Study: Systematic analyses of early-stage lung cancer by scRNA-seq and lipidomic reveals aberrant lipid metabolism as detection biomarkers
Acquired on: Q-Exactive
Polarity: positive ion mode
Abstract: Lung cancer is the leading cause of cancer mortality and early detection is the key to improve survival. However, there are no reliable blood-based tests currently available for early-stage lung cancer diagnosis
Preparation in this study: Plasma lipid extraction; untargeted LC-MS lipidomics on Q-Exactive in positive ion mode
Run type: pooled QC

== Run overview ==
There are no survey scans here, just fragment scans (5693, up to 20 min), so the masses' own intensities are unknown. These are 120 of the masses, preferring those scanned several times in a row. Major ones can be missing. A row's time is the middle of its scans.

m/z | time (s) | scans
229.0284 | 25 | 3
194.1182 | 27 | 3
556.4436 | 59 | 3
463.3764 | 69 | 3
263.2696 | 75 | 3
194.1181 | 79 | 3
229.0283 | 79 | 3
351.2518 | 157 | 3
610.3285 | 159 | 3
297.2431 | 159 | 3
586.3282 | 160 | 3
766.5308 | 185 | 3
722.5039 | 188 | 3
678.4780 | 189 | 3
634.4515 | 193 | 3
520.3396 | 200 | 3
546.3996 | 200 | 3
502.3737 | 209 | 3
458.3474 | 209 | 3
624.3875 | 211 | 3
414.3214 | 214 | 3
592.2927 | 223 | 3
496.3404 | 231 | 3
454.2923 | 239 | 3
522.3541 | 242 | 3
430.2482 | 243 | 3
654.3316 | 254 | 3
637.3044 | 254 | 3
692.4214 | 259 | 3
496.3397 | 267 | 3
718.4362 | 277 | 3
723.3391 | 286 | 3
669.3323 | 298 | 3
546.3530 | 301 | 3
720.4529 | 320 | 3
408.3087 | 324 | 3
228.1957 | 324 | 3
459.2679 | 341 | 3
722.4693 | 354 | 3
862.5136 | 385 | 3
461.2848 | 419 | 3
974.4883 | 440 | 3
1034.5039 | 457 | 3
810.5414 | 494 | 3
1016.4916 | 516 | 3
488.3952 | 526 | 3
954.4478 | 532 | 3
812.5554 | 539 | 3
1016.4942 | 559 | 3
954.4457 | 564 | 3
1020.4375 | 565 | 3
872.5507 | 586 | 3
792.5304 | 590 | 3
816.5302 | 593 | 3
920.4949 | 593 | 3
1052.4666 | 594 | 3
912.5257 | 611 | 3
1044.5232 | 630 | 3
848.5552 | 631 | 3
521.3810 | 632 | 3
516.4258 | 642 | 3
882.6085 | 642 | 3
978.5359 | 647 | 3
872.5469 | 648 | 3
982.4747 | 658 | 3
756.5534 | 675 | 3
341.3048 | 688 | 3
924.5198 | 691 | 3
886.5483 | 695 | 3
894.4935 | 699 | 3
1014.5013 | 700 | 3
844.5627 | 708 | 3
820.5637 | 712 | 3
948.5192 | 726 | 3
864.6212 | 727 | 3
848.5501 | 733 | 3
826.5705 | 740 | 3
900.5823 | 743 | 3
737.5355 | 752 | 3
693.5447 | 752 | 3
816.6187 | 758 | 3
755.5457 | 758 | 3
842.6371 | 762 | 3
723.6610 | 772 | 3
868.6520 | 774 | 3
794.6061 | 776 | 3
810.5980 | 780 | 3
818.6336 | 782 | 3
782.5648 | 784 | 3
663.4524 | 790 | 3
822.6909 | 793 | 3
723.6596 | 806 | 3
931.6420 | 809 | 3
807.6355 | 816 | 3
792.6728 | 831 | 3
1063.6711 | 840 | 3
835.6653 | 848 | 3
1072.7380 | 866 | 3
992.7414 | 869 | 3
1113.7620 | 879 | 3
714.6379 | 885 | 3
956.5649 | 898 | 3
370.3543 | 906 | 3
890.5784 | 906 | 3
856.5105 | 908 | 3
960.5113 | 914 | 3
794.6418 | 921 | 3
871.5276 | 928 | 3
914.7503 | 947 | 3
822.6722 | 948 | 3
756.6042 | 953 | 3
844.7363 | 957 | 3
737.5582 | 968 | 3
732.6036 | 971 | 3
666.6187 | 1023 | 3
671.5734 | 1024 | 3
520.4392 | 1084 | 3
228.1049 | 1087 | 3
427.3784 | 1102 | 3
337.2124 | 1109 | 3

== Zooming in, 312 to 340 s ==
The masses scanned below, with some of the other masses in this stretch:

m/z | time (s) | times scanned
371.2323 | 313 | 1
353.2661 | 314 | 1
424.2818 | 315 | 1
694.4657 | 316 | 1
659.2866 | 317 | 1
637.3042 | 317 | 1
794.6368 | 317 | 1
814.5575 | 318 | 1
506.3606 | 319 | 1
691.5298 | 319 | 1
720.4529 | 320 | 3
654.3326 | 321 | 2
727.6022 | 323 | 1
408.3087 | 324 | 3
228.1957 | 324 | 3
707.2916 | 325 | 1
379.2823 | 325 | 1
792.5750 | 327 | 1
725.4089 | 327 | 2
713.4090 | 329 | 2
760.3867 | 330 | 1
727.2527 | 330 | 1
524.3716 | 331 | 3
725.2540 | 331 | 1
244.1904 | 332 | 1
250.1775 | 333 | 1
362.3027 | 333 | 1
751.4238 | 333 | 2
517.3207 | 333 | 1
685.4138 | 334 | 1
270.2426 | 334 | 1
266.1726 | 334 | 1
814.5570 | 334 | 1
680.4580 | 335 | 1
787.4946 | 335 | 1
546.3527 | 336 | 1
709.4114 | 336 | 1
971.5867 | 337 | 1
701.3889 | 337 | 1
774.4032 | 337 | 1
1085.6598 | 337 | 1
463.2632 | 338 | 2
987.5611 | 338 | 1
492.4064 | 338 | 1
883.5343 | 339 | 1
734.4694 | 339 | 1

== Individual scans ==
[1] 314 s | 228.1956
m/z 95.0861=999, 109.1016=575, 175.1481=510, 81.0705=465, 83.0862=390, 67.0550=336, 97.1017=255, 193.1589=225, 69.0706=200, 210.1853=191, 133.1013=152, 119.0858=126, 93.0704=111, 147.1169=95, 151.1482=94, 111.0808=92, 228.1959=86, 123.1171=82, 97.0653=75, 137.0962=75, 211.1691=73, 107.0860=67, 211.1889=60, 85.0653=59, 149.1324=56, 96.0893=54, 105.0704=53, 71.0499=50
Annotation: Ion formula C13H26NO2+; adduct and structure open.
Annotated peaks:
  67.0550 = C5H7+ loss of C8H19NO2
  69.0706 = C5H9+ loss of C8H17NO2
  71.0499 = C4H7O+ loss of C9H19NO
  81.0705 = C6H9+ loss of C7H17NO2
  83.0862 = C6H11+ loss of C7H15NO2
  85.0653 = C5H9O+ loss of C8H17NO
  93.0704 = C7H9+
  95.0861 = C7H11+ loss of C6H15NO2
  97.0653 = C6H9O+ loss of C7H17NO
  97.1017 = C7H13+ loss of C6H13NO2
  105.0704 = C8H9+
  107.0860 = C8H11+
  109.1016 = C8H13+ loss of C5H13NO2
  111.0808 = C7H11O+ loss of C6H15NO
  119.0858 = C9H11+
  123.1171 = C9H15+ loss of C4H11NO2
  133.1013 = C10H13+
  147.1169 = C11H15+
  149.1324 = C11H17+
  151.1482 = C11H19+ loss of C2H7NO2
  175.1481 = C13H19+ loss of 2 H2O + NH3
  193.1589 = C13H21O+ loss of H2O + NH3
  210.1853 = C13H24NO+ loss of H2O
  211.1691 = C13H23O2+ loss of NH3
  228.1959 = C13H26NO2+ (precursor)

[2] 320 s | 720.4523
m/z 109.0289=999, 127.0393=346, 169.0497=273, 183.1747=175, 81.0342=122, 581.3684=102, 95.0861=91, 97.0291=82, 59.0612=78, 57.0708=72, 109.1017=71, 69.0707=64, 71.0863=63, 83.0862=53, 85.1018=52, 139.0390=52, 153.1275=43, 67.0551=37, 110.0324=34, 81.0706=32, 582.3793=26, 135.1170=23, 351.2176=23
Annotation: Ion C36H66NO13+, likely [M+NH4]+ of C36H62O13; structure open.
Annotated peaks:
  57.0708 = C4H9+
  69.0707 = C5H9+
  71.0863 = C5H11+
  81.0342 = C5H5O+
  83.0862 = C6H11+
  85.1018 = C6H13+
  95.0861 = C7H11+
  97.0291 = C5H5O2+
  109.0289 = C6H5O2+
  109.1017 = C8H13+
  127.0393 = C6H7O3+
  139.0390 = C7H7O3+
  153.1275 = C10H17O+
  169.0497 = C8H9O4+
  183.1747 = C12H23O+

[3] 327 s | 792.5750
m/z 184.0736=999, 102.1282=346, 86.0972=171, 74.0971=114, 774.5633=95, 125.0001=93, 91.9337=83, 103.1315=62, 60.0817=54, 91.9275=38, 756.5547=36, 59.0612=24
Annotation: Lipid PC 34:1;O2 (C42H82NO10P, [M+H]+); chains and positions are not fixed.
Annotated peaks:
  60.0817 = C3H10N+
  74.0971 = C4H12N+
  86.0972 = C5H12N+
  102.1282 = C6H16N+
  125.0001 = C2H6O4P+
  774.5633 = C42H81NO9P+ loss of H2O

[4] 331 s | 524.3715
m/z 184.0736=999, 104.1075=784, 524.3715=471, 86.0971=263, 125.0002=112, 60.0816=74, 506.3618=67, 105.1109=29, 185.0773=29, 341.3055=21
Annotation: Lipid: LPC 18:0 (C26H54NO7P, [M+H]+). Branching and the place of the chain on the backbone are not determined.
Annotated peaks:
  60.0816 = C3H10N+
  86.0971 = C5H12N+
  104.1075 = C5H14NO+
  125.0002 = C2H6O4P+
  506.3618 = C26H53NO6P+ loss of H2O
  524.3715 = C26H55NO7P+ (precursor)

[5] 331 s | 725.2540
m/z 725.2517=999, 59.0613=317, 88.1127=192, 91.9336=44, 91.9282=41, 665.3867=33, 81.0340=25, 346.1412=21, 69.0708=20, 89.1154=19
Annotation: By mass alone: 88.1127 C5H14N+, 69.0708 C5H9+, 59.0613 C2H7N2+. No confident formula. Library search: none.

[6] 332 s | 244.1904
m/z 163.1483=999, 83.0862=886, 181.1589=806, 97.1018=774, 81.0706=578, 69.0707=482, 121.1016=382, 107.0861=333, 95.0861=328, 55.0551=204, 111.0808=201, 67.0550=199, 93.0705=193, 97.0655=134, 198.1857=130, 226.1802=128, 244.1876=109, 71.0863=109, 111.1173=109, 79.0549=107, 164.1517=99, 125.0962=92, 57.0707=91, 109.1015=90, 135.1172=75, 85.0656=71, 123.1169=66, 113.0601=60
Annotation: Ion C13H26NO3+, likely [M+H]+ of C13H25NO3; structure open.
Possible structures for C13H25NO3 [M+H]+ (probability):
  13-amino-13-oxotridecanoic acid, NC(=O)CCCCCCCCCCCC(=O)O (in silico): 0.13
  other: 0.87
Annotated peaks:
  55.0551 = C4H7+ loss of C9H19NO3
  57.0707 = C4H9+ loss of C9H17NO3
  67.0550 = C5H7+ loss of C8H19NO3
  69.0707 = C5H9+ loss of C8H17NO3
  71.0863 = C5H11+ loss of C8H15NO3
  79.0549 = C6H7+
  81.0706 = C6H9+ loss of C7H17NO3
  83.0862 = C6H11+ loss of C7H15NO3
  85.0656 = C5H9O+ loss of C8H17NO2
  93.0705 = C7H9+
  95.0861 = C7H11+ loss of C6H15NO3
  97.0655 = C6H9O+ loss of C7H17NO2
  97.1018 = C7H13+ loss of C6H13NO3
  107.0861 = C8H11+
  109.1015 = C8H13+ loss of C5H13NO3
  111.0808 = C7H11O+ loss of C6H15NO2
  111.1173 = C8H15+ loss of C5H11NO3
  113.0601 = C6H9O2+ loss of C7H17NO
  121.1016 = C9H13+
  123.1169 = C9H15+ loss of C4H11NO3
  125.0962 = C8H13O+ loss of C5H13NO2
  135.1172 = C10H15+
  163.1483 = C12H19+
  181.1589 = C12H21O+ loss of CH5NO2
  198.1857 = C12H24NO+ loss of CH2O2
  226.1802 = C13H24NO2+ loss of H2O

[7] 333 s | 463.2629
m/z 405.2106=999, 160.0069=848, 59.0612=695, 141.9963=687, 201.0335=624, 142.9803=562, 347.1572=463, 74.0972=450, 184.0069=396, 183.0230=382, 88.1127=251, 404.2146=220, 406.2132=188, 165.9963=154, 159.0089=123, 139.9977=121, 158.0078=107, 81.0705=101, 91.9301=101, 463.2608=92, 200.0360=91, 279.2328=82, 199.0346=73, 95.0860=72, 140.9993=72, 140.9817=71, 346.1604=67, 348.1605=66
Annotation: By mass alone: 95.0860 C7H11+, 88.1127 C5H14N+, 81.0705 C6H9+, 74.0972 C4H12N+, 59.0612 C2H7N2+. Candidate ion formulas, none certain: C25H39N2O4S+ 0.19. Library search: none.

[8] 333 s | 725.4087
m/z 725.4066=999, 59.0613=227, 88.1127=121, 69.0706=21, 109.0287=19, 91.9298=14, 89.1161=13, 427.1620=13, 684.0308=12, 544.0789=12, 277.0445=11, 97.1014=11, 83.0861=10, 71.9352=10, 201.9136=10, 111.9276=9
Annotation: Ion formula C36H62NaO13+; adduct and structure open. Another ion of the same compound would help confirm this.

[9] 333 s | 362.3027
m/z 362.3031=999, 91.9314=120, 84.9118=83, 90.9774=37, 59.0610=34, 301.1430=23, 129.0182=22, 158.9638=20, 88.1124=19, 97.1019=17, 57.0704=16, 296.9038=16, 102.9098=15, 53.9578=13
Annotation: Best ion formula, uncertain: C21H41NNaO2+. Another ion of the same compound would help confirm this.

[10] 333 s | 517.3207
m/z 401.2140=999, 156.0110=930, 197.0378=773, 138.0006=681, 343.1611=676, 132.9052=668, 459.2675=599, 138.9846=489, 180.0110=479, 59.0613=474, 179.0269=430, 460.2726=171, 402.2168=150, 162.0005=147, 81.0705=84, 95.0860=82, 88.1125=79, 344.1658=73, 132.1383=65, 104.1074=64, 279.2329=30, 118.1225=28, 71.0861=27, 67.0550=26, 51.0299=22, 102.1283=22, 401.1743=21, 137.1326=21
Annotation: By mass alone: 132.1383 C7H18NO+, 104.1074 C5H14NO+, 95.0860 C7H11+, 88.1125 C5H14N+, 81.0705 C6H9+, 59.0613 C2H7N2+. No confident formula. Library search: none.

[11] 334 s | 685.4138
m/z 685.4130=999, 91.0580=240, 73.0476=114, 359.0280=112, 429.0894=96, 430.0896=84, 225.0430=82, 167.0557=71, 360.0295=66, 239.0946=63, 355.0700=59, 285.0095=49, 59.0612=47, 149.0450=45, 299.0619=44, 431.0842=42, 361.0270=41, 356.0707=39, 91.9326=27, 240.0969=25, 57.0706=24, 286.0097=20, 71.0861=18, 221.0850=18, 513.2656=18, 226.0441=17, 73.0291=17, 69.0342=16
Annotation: Likely siloxane background ion.

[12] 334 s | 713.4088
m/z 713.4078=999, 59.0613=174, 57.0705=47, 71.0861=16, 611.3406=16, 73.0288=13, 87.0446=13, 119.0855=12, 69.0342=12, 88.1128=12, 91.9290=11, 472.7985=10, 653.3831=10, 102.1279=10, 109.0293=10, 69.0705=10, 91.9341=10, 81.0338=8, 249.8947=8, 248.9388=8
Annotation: Best ion formula, uncertain: C35H62NaO13+. Another ion of the same compound would help confirm this.

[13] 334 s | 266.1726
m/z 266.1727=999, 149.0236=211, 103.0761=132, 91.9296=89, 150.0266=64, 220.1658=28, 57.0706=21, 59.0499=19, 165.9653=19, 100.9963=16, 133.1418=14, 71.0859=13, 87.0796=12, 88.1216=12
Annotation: Comes out with scan 6, and the two masses fit one molecule, C13H25NO3, as [M+H]+ there and [M+Na]+ here. That would make the ion C13H25NNaO3+.

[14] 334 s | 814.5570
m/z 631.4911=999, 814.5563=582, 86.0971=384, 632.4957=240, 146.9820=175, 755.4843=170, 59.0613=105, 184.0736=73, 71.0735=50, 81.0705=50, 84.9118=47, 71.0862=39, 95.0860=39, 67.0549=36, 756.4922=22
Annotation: Probably PC 34:1;O2, C42H82NO10P, as [M+Na]+.
Annotated peaks:
  81.0705 = C6H9+
  86.0971 = C5H12N+
  146.9820 = C2H5NaO4P+
  755.4843 = C39H73NaO10P+ loss of C3H9N
  814.5563 = C42H82NNaO10P+ (precursor)

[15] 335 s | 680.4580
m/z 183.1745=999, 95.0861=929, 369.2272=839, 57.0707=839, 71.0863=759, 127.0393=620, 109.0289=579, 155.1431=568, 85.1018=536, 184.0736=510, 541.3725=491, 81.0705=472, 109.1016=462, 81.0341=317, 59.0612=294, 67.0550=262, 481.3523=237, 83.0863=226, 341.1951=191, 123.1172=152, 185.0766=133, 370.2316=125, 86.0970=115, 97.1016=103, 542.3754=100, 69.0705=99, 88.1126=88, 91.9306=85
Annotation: By mass alone: 123.1172 C9H15+, 109.1016 C8H13+, 97.1016 C7H13+, 95.0861 C7H11+, 88.1126 C5H14N+, 86.0970 C5H12N+, 85.1018 C6H13+, 83.0863 C6H11+, 81.0705 C6H9+, 81.0341 C5H5O+, 71.0863 C5H11+, 69.0705 C5H9+, 67.0550 C5H7+, 59.0612 C2H7N2+, 57.0707 C4H9+. No confident formula. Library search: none.

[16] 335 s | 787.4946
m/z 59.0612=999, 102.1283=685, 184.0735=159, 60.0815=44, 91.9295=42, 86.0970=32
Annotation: By mass alone: 102.1283 C6H16N+, 59.0612 C2H7N2+. No confident formula. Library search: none.

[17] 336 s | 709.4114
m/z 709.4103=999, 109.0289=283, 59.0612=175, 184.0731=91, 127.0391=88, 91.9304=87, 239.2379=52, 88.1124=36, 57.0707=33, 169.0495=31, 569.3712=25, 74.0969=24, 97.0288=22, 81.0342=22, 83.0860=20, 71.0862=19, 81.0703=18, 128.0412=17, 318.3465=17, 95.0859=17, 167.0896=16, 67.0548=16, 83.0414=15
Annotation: By mass alone: 95.0859 C7H11+, 88.1124 C5H14N+, 83.0860 C6H11+, 81.0703 C6H9+, 81.0342 C5H5O+, 74.0969 C4H12N+, 71.0862 C5H11+, 67.0548 C5H7+, 59.0612 C2H7N2+, 57.0707 C4H9+. No confident formula. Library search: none.

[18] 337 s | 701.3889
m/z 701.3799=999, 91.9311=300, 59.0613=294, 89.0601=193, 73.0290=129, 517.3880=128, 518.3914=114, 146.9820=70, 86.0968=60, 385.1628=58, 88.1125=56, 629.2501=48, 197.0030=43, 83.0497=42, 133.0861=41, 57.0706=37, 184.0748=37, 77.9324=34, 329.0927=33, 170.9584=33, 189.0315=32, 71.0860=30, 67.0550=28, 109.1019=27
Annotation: By mass alone: 109.1019 C8H13+, 89.0601 C4H9O2+, 88.1125 C5H14N+, 86.0968 C5H12N+, 83.0497 C5H7O+, 73.0290 C3H5O2+, 71.0860 C5H11+, 67.0550 C5H7+, 59.0613 C2H7N2+, 57.0706 C4H9+. Often a marker: 89.0601 (polyethylene glycol unit); isomers are possible. No confident formula. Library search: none.

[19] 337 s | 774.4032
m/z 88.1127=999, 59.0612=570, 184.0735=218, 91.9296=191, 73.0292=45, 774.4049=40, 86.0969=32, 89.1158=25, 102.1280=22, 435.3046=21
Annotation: By mass alone: 88.1127 C5H14N+, 59.0612 C2H7N2+. No confident formula. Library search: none.

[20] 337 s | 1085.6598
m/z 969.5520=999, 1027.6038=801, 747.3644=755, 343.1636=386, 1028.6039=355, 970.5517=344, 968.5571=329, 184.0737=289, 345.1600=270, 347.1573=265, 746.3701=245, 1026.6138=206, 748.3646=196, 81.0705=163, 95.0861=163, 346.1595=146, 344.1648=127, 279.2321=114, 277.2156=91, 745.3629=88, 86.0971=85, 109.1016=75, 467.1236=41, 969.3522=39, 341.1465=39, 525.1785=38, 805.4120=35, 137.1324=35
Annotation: By mass alone: 109.1016 C8H13+, 95.0861 C7H11+, 86.0971 C5H12N+, 81.0705 C6H9+. No confident formula. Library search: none.

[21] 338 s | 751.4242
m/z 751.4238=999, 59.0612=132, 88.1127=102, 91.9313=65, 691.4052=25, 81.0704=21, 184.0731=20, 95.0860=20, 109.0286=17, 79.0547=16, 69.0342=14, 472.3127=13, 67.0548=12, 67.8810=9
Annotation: Mass differences fit C2H4O2 to 691.4052. By mass alone: 95.0860 C7H11+, 88.1127 C5H14N+, 81.0704 C6H9+, 79.0547 C6H7+, 69.0342 C4H5O+, 67.0548 C5H7+, 59.0612 C2H7N2+. No confident formula. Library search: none.

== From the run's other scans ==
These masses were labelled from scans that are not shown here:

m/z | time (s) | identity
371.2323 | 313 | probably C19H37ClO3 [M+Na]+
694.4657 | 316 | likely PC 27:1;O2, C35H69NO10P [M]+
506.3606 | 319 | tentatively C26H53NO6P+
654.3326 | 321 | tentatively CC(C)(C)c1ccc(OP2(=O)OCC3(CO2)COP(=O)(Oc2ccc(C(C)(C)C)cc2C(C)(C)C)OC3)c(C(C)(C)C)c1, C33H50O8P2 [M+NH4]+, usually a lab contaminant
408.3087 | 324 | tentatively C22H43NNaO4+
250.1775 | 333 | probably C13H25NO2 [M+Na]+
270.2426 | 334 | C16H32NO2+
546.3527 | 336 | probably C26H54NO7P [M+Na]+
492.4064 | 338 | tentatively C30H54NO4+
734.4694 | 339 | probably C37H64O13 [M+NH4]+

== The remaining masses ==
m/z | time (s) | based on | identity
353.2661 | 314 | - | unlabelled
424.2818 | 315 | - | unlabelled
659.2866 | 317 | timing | probably [M+Na]+ of the molecule that gives 654.3326 (C33H50O8P2), usually a lab contaminant
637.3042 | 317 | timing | probably [M+H]+ of the molecule that gives 654.3326 (C33H50O8P2), usually a lab contaminant
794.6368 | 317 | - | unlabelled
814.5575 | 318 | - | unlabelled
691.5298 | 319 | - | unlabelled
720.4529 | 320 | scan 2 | probably C36H62O13 [M+NH4]+
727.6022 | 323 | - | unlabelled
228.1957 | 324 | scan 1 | C13H26NO2+
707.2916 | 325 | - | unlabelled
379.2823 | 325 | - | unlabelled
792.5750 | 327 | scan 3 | PC 34:1;O2, C42H82NO10P [M+H]+
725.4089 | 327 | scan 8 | probably C36H62NaO13+
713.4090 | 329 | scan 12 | tentatively C35H62NaO13+
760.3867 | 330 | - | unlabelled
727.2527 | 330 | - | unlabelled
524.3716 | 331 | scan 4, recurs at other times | LPC 18:0, C26H54NO7P [M+H]+ (perhaps background, or a peak's tail)
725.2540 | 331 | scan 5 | unlabelled
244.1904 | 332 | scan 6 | probably C13H25NO3 [M+H]+
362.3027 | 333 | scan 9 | tentatively C21H41NNaO2+
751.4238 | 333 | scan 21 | unlabelled
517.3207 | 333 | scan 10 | unlabelled
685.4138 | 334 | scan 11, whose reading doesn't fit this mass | unlabelled
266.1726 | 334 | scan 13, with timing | probably [M+Na]+ of the molecule that gives 244.1904 (C13H25NO3)
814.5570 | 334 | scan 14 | likely PC 34:1;O2, C42H82NO10P [M+Na]+
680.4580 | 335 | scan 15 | unlabelled
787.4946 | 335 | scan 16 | unlabelled
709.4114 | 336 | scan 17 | unlabelled
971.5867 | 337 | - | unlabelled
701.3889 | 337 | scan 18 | unlabelled
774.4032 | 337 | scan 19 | unlabelled
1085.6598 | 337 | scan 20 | unlabelled
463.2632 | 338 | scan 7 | unlabelled
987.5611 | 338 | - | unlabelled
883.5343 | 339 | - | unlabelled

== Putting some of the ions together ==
- At 321 s, 3 masses probably come from one molecule, tentatively CC(C)(C)c1ccc(OP2(=O)OCC3(CO2)COP(=O)(Oc2ccc(C(C)(C)C)cc2C(C)(C)C)OC3)c(C(C)(C)C)c1 (C33H50O8P2), usually a lab contaminant: 654.3326 [M+NH4]+, 637.3042 [M+H]+ and 659.2866 [M+Na]+.
- At 332 s, 2 masses probably come from one molecule, C13H25NO3: 244.1904 [M+H]+ and 266.1726 [M+Na]+.